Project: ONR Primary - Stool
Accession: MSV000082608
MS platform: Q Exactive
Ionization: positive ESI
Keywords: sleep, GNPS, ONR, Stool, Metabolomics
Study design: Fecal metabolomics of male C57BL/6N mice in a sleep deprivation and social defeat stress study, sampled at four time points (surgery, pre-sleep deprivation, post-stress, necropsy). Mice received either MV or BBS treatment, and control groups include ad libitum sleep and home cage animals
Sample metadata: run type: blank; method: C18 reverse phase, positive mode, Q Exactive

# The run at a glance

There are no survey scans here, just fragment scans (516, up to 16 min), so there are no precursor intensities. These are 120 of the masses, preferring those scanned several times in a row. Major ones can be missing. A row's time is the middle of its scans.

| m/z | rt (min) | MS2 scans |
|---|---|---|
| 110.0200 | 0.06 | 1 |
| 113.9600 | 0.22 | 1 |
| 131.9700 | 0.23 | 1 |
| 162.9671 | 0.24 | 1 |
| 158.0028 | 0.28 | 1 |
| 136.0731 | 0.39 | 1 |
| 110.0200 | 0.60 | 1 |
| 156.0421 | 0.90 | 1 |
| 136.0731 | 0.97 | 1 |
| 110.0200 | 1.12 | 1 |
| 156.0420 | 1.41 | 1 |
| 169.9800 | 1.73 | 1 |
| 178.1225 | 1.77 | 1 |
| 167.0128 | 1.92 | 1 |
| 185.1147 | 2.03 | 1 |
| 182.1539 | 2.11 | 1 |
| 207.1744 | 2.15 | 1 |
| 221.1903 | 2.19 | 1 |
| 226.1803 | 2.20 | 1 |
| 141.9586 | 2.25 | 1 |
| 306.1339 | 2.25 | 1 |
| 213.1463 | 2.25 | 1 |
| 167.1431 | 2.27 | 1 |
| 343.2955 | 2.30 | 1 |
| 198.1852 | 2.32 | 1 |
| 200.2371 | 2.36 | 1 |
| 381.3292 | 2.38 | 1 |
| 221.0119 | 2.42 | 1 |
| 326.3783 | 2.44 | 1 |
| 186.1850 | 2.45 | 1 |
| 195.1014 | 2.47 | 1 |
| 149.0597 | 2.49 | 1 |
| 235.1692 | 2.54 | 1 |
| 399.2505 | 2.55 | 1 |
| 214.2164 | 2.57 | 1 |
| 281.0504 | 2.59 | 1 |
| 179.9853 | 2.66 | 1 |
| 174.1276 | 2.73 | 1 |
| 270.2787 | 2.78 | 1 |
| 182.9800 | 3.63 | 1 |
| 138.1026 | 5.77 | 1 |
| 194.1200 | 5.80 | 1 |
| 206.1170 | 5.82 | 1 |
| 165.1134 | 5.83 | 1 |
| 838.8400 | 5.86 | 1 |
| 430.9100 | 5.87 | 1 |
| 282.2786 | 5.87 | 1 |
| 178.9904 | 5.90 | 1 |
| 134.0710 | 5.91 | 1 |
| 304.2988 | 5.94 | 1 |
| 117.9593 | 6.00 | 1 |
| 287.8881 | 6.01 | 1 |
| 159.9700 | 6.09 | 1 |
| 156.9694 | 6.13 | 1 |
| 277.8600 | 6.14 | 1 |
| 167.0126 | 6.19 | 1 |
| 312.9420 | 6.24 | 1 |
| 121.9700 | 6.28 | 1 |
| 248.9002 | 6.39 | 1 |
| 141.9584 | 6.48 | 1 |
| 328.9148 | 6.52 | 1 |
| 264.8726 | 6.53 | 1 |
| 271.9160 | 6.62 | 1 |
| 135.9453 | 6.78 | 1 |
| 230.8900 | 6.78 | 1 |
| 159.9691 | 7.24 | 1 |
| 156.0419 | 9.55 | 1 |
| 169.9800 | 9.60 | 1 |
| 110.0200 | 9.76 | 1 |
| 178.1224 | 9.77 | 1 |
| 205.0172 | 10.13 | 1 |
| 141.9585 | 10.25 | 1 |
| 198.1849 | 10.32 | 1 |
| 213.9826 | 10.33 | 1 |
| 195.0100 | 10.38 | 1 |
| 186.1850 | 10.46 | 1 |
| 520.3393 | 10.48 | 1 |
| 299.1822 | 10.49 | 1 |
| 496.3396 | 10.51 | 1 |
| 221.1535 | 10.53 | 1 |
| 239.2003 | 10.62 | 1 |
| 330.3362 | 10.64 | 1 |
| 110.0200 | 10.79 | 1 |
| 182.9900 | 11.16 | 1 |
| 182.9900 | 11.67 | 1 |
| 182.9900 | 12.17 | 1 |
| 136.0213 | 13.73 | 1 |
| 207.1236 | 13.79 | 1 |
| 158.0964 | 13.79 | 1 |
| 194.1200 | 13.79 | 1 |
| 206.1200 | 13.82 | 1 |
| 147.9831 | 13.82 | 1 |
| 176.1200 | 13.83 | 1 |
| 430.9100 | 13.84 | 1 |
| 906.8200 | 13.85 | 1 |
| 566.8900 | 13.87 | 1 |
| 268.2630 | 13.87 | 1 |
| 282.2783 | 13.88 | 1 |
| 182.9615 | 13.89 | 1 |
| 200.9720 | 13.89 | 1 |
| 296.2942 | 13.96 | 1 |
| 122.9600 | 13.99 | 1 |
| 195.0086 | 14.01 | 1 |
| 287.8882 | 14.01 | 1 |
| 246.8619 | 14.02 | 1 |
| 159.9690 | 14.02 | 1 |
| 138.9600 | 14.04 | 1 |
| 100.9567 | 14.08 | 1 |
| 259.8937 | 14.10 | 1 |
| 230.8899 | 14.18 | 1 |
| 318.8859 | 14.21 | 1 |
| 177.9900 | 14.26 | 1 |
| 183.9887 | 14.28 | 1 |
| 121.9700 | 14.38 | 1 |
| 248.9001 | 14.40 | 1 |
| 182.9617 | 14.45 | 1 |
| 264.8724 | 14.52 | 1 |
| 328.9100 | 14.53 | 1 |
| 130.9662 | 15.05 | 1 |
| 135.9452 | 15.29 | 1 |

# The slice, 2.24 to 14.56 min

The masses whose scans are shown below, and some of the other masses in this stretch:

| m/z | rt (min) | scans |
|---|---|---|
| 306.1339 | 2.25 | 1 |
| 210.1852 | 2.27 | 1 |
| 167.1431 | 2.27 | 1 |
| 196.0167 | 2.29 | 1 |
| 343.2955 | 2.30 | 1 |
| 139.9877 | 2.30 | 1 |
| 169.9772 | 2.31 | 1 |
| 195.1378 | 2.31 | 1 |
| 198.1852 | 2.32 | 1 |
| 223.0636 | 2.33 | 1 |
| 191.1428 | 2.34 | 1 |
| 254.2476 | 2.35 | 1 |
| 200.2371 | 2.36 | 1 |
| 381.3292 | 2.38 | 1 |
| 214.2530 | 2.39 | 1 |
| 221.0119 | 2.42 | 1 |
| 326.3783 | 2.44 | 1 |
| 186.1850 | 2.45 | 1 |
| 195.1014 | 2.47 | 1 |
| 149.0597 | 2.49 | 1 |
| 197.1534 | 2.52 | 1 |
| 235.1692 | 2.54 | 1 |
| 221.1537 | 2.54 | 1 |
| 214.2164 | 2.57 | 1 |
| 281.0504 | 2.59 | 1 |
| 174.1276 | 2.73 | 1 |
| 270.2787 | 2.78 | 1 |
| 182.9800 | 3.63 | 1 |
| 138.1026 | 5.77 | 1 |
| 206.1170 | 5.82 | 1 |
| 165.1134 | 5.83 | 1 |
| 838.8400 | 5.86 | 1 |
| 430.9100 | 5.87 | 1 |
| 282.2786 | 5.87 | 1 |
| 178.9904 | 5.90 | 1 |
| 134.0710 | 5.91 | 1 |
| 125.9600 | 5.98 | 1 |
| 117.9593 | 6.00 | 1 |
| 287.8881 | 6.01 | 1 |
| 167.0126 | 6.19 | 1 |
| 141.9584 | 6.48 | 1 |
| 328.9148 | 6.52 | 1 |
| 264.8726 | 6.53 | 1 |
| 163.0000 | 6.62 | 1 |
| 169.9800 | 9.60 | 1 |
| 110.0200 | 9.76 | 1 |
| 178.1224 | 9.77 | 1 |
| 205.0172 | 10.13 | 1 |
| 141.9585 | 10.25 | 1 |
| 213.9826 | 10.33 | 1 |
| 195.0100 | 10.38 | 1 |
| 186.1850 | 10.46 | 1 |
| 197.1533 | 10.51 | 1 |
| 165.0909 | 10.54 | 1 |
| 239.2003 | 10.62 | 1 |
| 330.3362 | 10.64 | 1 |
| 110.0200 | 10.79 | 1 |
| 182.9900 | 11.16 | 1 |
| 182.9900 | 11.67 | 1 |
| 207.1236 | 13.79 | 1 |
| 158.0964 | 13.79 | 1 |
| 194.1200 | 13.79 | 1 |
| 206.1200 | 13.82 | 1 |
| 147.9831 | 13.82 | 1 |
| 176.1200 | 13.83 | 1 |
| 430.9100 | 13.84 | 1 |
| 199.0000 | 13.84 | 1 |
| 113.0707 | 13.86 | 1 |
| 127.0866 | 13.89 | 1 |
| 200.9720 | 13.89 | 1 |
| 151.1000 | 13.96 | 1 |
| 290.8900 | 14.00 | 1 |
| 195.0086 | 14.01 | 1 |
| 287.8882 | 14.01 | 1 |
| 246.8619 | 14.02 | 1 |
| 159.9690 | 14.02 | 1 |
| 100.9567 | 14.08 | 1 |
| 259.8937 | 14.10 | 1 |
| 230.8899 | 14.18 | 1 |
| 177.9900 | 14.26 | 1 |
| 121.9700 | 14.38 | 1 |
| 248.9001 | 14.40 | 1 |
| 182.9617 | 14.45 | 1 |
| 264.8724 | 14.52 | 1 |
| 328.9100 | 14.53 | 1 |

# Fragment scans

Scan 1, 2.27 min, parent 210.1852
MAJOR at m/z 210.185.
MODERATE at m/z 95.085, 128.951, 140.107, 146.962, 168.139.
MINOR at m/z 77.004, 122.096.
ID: Likely inorganic or metal-containing ion. A better scan would help confirm this. (p = 0.78)

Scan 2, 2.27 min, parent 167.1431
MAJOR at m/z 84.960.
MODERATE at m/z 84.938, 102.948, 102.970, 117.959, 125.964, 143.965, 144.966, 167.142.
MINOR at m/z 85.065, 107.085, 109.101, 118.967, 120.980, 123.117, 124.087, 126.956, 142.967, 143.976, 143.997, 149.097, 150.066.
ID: Likely inorganic or metal-containing ion. (p = 0.80)

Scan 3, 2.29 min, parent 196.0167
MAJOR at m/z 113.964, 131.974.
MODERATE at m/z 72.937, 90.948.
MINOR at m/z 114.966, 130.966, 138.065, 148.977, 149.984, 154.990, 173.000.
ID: Likely inorganic or metal-containing ion. (p = 0.80)

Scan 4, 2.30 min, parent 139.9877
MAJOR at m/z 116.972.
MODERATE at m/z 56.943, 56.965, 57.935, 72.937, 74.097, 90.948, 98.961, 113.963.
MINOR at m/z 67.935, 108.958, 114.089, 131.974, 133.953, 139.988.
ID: Likely inorganic or metal-containing ion. (p = 0.80)

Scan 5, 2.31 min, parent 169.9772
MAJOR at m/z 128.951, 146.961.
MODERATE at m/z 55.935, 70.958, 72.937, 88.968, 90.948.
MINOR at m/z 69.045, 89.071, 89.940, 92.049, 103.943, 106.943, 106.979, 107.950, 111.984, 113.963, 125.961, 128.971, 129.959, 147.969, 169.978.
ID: Likely inorganic or metal-containing ion. (p = 0.80)

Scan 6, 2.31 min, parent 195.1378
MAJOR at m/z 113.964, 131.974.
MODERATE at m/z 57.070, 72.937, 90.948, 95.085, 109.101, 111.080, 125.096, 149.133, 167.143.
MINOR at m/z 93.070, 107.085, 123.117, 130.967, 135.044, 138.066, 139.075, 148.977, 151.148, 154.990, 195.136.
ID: Ion C12H19O2+, likely [M+H]+ of C12H18O2; structure open. Much of the strong signal is not assigned to this ion.

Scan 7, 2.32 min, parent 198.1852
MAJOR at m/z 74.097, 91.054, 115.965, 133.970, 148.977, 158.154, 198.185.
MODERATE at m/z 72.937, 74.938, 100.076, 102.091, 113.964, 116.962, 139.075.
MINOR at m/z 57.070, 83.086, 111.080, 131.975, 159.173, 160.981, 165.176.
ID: Ion formula probably C12H24NO+. (p = 0.90).
Peaks:
  74.097 = C4H12N+
  83.086 = C6H11+
  91.054 = C7H7+
  100.076 = C5H10NO+
  102.091 = C5H12NO+
  111.080 = C7H11O+
  158.154 = C9H20NO+
  198.185 = precursor

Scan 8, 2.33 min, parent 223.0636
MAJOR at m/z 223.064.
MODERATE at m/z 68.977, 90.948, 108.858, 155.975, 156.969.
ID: Likely inorganic or metal-containing ion. A better scan would help confirm this. (p = 0.78)

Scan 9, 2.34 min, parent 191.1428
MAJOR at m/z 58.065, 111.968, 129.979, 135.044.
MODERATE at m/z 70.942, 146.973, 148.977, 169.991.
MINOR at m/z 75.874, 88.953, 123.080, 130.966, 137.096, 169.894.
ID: The ion is C13H19O+. A better scan would help confirm this. Much of the strong signal is not assigned to this ion.

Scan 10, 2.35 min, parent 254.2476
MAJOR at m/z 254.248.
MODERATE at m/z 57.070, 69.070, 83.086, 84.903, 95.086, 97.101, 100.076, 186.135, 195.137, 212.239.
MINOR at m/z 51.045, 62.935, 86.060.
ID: Ion C16H32NO+, likely [M+H]+ of C16H31NO; structure open. (p = 0.72).
Ranked candidates:
  N-tetradec-1-enylacetamide, CCCCCCCCCCCCC=CNC(C)=O as [M+H]+ (0.23)
  N-(3-hydroxytetradecan-2-yl)acetamide, CCCCCCCCCCCC(O)C(C)NC(C)=O as [M+H-H2O]+ (0.03)
  not listed (0.74)
Peaks:
  57.070 = C4H9+
  69.070 = C5H9+
  83.086 = C6H11+
  86.060 = C4H8NO+
  95.086 = C7H11+
  97.101 = C7H13+
  100.076 = C5H10NO+
  254.248 = precursor

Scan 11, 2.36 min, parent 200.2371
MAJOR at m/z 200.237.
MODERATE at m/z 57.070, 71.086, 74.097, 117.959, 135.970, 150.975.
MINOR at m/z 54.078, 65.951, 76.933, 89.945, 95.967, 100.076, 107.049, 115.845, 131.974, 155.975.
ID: The ion is C13H30N+.

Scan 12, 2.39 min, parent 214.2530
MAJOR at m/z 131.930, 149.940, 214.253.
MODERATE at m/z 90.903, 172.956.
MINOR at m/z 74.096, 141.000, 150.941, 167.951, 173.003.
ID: Ion formula probably C14H32N+. Much of the strong signal is not assigned to this ion.

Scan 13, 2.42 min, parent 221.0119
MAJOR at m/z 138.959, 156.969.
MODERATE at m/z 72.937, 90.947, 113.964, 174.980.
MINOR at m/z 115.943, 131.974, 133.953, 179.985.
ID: Likely inorganic or metal-containing ion. (p = 0.80)

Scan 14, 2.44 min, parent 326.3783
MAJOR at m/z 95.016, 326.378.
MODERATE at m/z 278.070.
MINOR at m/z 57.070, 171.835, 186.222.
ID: Ion formula probably C22H48N+.

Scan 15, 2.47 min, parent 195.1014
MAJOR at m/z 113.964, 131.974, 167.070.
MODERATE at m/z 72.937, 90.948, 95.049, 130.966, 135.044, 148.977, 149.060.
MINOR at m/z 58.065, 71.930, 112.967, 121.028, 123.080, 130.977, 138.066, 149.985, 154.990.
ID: Ion formula probably C11H15O3+. Much of the strong signal is not assigned to this ion.

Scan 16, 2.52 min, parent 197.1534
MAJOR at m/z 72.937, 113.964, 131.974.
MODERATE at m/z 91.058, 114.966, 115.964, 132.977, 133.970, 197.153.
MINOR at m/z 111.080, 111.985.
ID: Likely inorganic or metal-containing ion. (p = 0.80)

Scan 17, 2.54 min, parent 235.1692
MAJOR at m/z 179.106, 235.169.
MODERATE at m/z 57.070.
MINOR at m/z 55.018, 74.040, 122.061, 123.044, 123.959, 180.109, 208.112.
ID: [M+H]+ of C15H22O2; a weak lead is 3,5-Ditert-butyl-4-hydroxybenzaldehyde, CC(C)(C)c1cc(C=O)cc(C(C)(C)C)c1O or something close to it. (p = 0.59).
Ranked candidates for C15H22O2 [M+H]+:
  3,5-Ditert-butyl-4-hydroxybenzaldehyde, CC(C)(C)c1cc(C=O)cc(C(C)(C)C)c1O (0.44)
  3,5-Di-tert-butylsalicylaldehyde, CC(C)(C)c1cc(C=O)c(O)c(C(C)(C)C)c1 (0.06)
  not listed (0.50)
Peaks:
  57.070 = C4H9+
  179.106 = C11H15O2+
  235.169 = precursor

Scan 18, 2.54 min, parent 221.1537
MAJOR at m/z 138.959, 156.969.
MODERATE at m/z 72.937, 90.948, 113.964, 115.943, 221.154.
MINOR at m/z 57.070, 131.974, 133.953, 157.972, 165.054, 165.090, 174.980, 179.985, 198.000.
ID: Ion formula probably C14H21O2+. The call may need more than this one scan. Much of the strong signal is not assigned to this ion.

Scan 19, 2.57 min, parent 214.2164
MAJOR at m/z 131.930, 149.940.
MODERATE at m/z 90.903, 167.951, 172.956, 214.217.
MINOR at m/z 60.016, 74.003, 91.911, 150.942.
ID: Likely inorganic or metal-containing ion. (p = 0.80)

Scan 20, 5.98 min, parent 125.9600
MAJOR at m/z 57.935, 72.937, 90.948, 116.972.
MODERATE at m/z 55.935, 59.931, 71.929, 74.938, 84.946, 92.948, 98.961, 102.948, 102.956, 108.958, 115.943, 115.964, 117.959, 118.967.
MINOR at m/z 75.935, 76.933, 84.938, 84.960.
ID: Likely inorganic or metal-containing ion. (p = 0.80)

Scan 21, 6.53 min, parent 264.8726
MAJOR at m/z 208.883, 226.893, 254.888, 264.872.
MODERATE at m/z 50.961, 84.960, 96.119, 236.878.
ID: Likely inorganic or metal-containing ion. (p = 0.80)

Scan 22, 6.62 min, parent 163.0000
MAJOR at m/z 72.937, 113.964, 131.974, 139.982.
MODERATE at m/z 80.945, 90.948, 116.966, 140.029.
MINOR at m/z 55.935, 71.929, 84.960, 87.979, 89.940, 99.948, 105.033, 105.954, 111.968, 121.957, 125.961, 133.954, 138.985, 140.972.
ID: Likely inorganic or metal-containing ion. (p = 0.80)

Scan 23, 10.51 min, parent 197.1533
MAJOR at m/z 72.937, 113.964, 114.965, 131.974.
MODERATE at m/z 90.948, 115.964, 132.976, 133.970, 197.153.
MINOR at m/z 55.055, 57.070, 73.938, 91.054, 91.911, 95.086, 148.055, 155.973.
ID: Likely inorganic or metal-containing ion. (p = 0.80)

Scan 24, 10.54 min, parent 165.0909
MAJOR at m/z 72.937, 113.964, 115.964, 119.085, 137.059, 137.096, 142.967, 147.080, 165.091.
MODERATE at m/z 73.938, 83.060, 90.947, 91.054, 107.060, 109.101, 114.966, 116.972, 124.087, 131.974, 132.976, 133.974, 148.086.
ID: Ion C10H13O2+, likely [M+H]+ of C10H12O2; structure open. Much of the strong signal is not assigned to this ion.

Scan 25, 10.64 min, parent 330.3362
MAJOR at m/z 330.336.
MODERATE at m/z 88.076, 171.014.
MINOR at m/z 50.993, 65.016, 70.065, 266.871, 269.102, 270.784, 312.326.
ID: Losses from the precursor: H2O to 312.326. No confident formula. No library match.

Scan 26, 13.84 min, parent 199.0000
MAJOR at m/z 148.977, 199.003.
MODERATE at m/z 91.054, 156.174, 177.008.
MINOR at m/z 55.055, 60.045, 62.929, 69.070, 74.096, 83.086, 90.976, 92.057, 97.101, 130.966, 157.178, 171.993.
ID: No confident formula. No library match.

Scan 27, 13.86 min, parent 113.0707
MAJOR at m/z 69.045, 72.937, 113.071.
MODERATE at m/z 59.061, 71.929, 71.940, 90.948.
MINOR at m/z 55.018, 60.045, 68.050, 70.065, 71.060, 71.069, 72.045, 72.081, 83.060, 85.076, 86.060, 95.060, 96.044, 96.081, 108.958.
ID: Ion C5H9N2O+, likely [M+H]+ of C5H8N2O; structure open.

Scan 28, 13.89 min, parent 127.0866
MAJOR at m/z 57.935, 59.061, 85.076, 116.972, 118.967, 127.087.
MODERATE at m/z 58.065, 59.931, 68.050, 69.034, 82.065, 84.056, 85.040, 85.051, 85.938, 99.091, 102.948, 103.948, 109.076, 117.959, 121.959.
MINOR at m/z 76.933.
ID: Ion C6H11N2O+, likely [M+H]+ of C6H10N2O; structure open. A better scan would help confirm this. (p = 0.85).
Ranked candidates for C6H10N2O [M+H]+:
  2,4-dimethyl-4,5-dihydro-1H-pyrimidin-6-one, CC1=NC(C)CC(=O)N1 (0.44)
  2-methyl-1,4,5,6-tetrahydro-1,3-diazepin-7-one, CC1=NCCCC(=O)N1 (0.03)
  not listed (0.53)
Peaks:
  58.065 = C3H8N+
  59.061 = C2H7N2+
  68.050 = C4H6N+
  69.034 = C4H5O+
  82.065 = C5H8N+
  85.040 = C3H5N2O+
  85.076 = C4H9N2+
  99.091 = C5H11N2+
  109.076 = C6H9N2+
  127.087 = precursor

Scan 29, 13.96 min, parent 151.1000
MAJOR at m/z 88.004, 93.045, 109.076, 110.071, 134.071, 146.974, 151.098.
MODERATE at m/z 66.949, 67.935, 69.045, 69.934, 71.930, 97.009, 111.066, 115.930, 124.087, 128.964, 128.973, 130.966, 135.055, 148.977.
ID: No confident formula. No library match.

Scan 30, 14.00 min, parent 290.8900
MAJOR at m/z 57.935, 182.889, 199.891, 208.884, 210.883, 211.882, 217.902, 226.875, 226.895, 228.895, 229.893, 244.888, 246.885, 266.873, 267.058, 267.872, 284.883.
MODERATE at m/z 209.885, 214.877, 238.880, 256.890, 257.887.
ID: Likely inorganic or metal-containing ion. (p = 0.80)

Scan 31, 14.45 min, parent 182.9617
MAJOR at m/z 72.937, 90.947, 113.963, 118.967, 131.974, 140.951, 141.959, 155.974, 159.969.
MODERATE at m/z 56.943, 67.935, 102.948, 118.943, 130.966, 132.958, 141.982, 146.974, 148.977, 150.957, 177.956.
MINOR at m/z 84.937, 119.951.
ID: Likely inorganic or metal-containing ion. (p = 0.80)

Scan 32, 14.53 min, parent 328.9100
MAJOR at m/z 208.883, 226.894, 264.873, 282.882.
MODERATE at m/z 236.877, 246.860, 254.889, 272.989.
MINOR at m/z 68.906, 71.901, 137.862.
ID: Likely inorganic or metal-containing ion. (p = 0.80)

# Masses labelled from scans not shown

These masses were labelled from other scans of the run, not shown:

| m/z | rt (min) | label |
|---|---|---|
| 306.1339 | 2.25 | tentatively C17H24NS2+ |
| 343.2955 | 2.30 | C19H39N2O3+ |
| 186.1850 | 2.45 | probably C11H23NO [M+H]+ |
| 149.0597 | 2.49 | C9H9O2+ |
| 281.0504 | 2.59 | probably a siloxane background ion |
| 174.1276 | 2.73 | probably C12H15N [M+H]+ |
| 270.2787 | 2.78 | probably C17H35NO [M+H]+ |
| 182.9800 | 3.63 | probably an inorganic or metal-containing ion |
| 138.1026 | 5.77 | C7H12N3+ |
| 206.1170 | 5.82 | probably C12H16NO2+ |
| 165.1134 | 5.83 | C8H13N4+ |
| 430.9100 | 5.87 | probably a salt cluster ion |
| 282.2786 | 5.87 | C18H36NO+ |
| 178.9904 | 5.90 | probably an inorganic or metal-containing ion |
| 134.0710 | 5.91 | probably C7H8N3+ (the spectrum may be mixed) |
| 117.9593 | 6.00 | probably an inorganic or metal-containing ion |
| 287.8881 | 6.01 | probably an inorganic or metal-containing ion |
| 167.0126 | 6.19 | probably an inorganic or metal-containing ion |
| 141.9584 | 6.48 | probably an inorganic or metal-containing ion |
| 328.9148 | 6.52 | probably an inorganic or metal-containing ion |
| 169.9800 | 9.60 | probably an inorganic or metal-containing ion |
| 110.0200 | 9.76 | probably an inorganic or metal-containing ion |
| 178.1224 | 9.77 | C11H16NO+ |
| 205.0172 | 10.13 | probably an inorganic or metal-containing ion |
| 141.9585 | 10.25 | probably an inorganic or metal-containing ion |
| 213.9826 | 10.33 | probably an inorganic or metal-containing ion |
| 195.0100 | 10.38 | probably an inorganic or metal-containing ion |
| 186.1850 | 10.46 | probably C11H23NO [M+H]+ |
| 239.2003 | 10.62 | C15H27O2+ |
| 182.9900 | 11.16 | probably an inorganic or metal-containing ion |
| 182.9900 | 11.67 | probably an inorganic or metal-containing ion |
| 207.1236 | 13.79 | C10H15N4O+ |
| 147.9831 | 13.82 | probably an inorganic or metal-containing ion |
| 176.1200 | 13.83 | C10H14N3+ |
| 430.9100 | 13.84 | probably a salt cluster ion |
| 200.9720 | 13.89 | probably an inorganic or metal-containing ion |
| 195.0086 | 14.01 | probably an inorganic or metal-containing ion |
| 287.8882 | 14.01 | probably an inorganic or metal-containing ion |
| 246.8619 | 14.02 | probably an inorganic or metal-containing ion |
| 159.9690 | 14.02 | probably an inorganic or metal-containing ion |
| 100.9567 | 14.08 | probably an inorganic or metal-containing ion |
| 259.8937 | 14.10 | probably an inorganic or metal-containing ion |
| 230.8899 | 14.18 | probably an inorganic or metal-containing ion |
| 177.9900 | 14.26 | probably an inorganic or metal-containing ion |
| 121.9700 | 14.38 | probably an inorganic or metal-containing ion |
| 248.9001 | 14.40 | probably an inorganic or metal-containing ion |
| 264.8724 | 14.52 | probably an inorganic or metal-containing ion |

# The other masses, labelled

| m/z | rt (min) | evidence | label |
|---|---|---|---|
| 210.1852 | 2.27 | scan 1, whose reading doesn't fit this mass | unassigned |
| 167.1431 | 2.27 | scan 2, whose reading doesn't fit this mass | unassigned |
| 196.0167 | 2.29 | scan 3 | probably an inorganic or metal-containing ion |
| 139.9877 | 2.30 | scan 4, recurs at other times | probably an inorganic or metal-containing ion (perhaps background, or a peak's tail) |
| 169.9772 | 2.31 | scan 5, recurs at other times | probably an inorganic or metal-containing ion (perhaps background, or a peak's tail) |
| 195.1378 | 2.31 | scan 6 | probably C12H18O2 [M+H]+ (the spectrum may be mixed) |
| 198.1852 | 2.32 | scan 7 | tentatively C12H24NO+ |
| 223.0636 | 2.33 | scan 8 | probably an inorganic or metal-containing ion |
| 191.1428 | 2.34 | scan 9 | probably C13H19O+ (the spectrum may be mixed) |
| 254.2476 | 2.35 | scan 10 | probably C16H31NO [M+H]+ |
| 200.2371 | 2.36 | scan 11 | probably C13H30N+ |
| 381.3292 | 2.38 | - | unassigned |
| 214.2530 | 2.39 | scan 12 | tentatively C14H32N+ (the spectrum may be mixed) |
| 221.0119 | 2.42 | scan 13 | probably an inorganic or metal-containing ion |
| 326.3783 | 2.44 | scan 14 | tentatively C22H48N+ |
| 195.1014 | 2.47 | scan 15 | tentatively C11H15O3+ (the spectrum may be mixed) |
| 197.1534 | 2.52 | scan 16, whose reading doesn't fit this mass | unassigned |
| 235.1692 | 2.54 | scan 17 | tentatively 3,5-Ditert-butyl-4-hydroxybenzaldehyde or an isomer, C15H22O2 [M+H]+, usually a lab contaminant |
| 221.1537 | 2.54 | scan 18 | tentatively C14H21O2+ (the spectrum may be mixed) |
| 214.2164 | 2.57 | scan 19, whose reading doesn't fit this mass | unassigned |
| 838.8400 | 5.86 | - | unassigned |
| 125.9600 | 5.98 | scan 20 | probably an inorganic or metal-containing ion |
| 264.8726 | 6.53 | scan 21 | probably an inorganic or metal-containing ion |
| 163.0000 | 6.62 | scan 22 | probably an inorganic or metal-containing ion |
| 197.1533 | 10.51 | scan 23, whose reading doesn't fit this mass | unassigned |
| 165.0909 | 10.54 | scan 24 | probably C10H12O2 [M+H]+ (the spectrum may be mixed) |
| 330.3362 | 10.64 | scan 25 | unassigned |
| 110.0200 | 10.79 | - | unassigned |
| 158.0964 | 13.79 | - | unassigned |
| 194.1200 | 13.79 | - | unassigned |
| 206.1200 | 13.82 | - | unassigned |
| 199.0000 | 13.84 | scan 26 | unassigned |
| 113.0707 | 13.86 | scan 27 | probably C5H8N2O [M+H]+ |
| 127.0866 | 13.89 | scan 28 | probably C6H10N2O [M+H]+ |
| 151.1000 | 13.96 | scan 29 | unassigned |
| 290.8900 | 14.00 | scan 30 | probably an inorganic or metal-containing ion |
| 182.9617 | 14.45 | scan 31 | probably an inorganic or metal-containing ion |
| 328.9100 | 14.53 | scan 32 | probably an inorganic or metal-containing ion |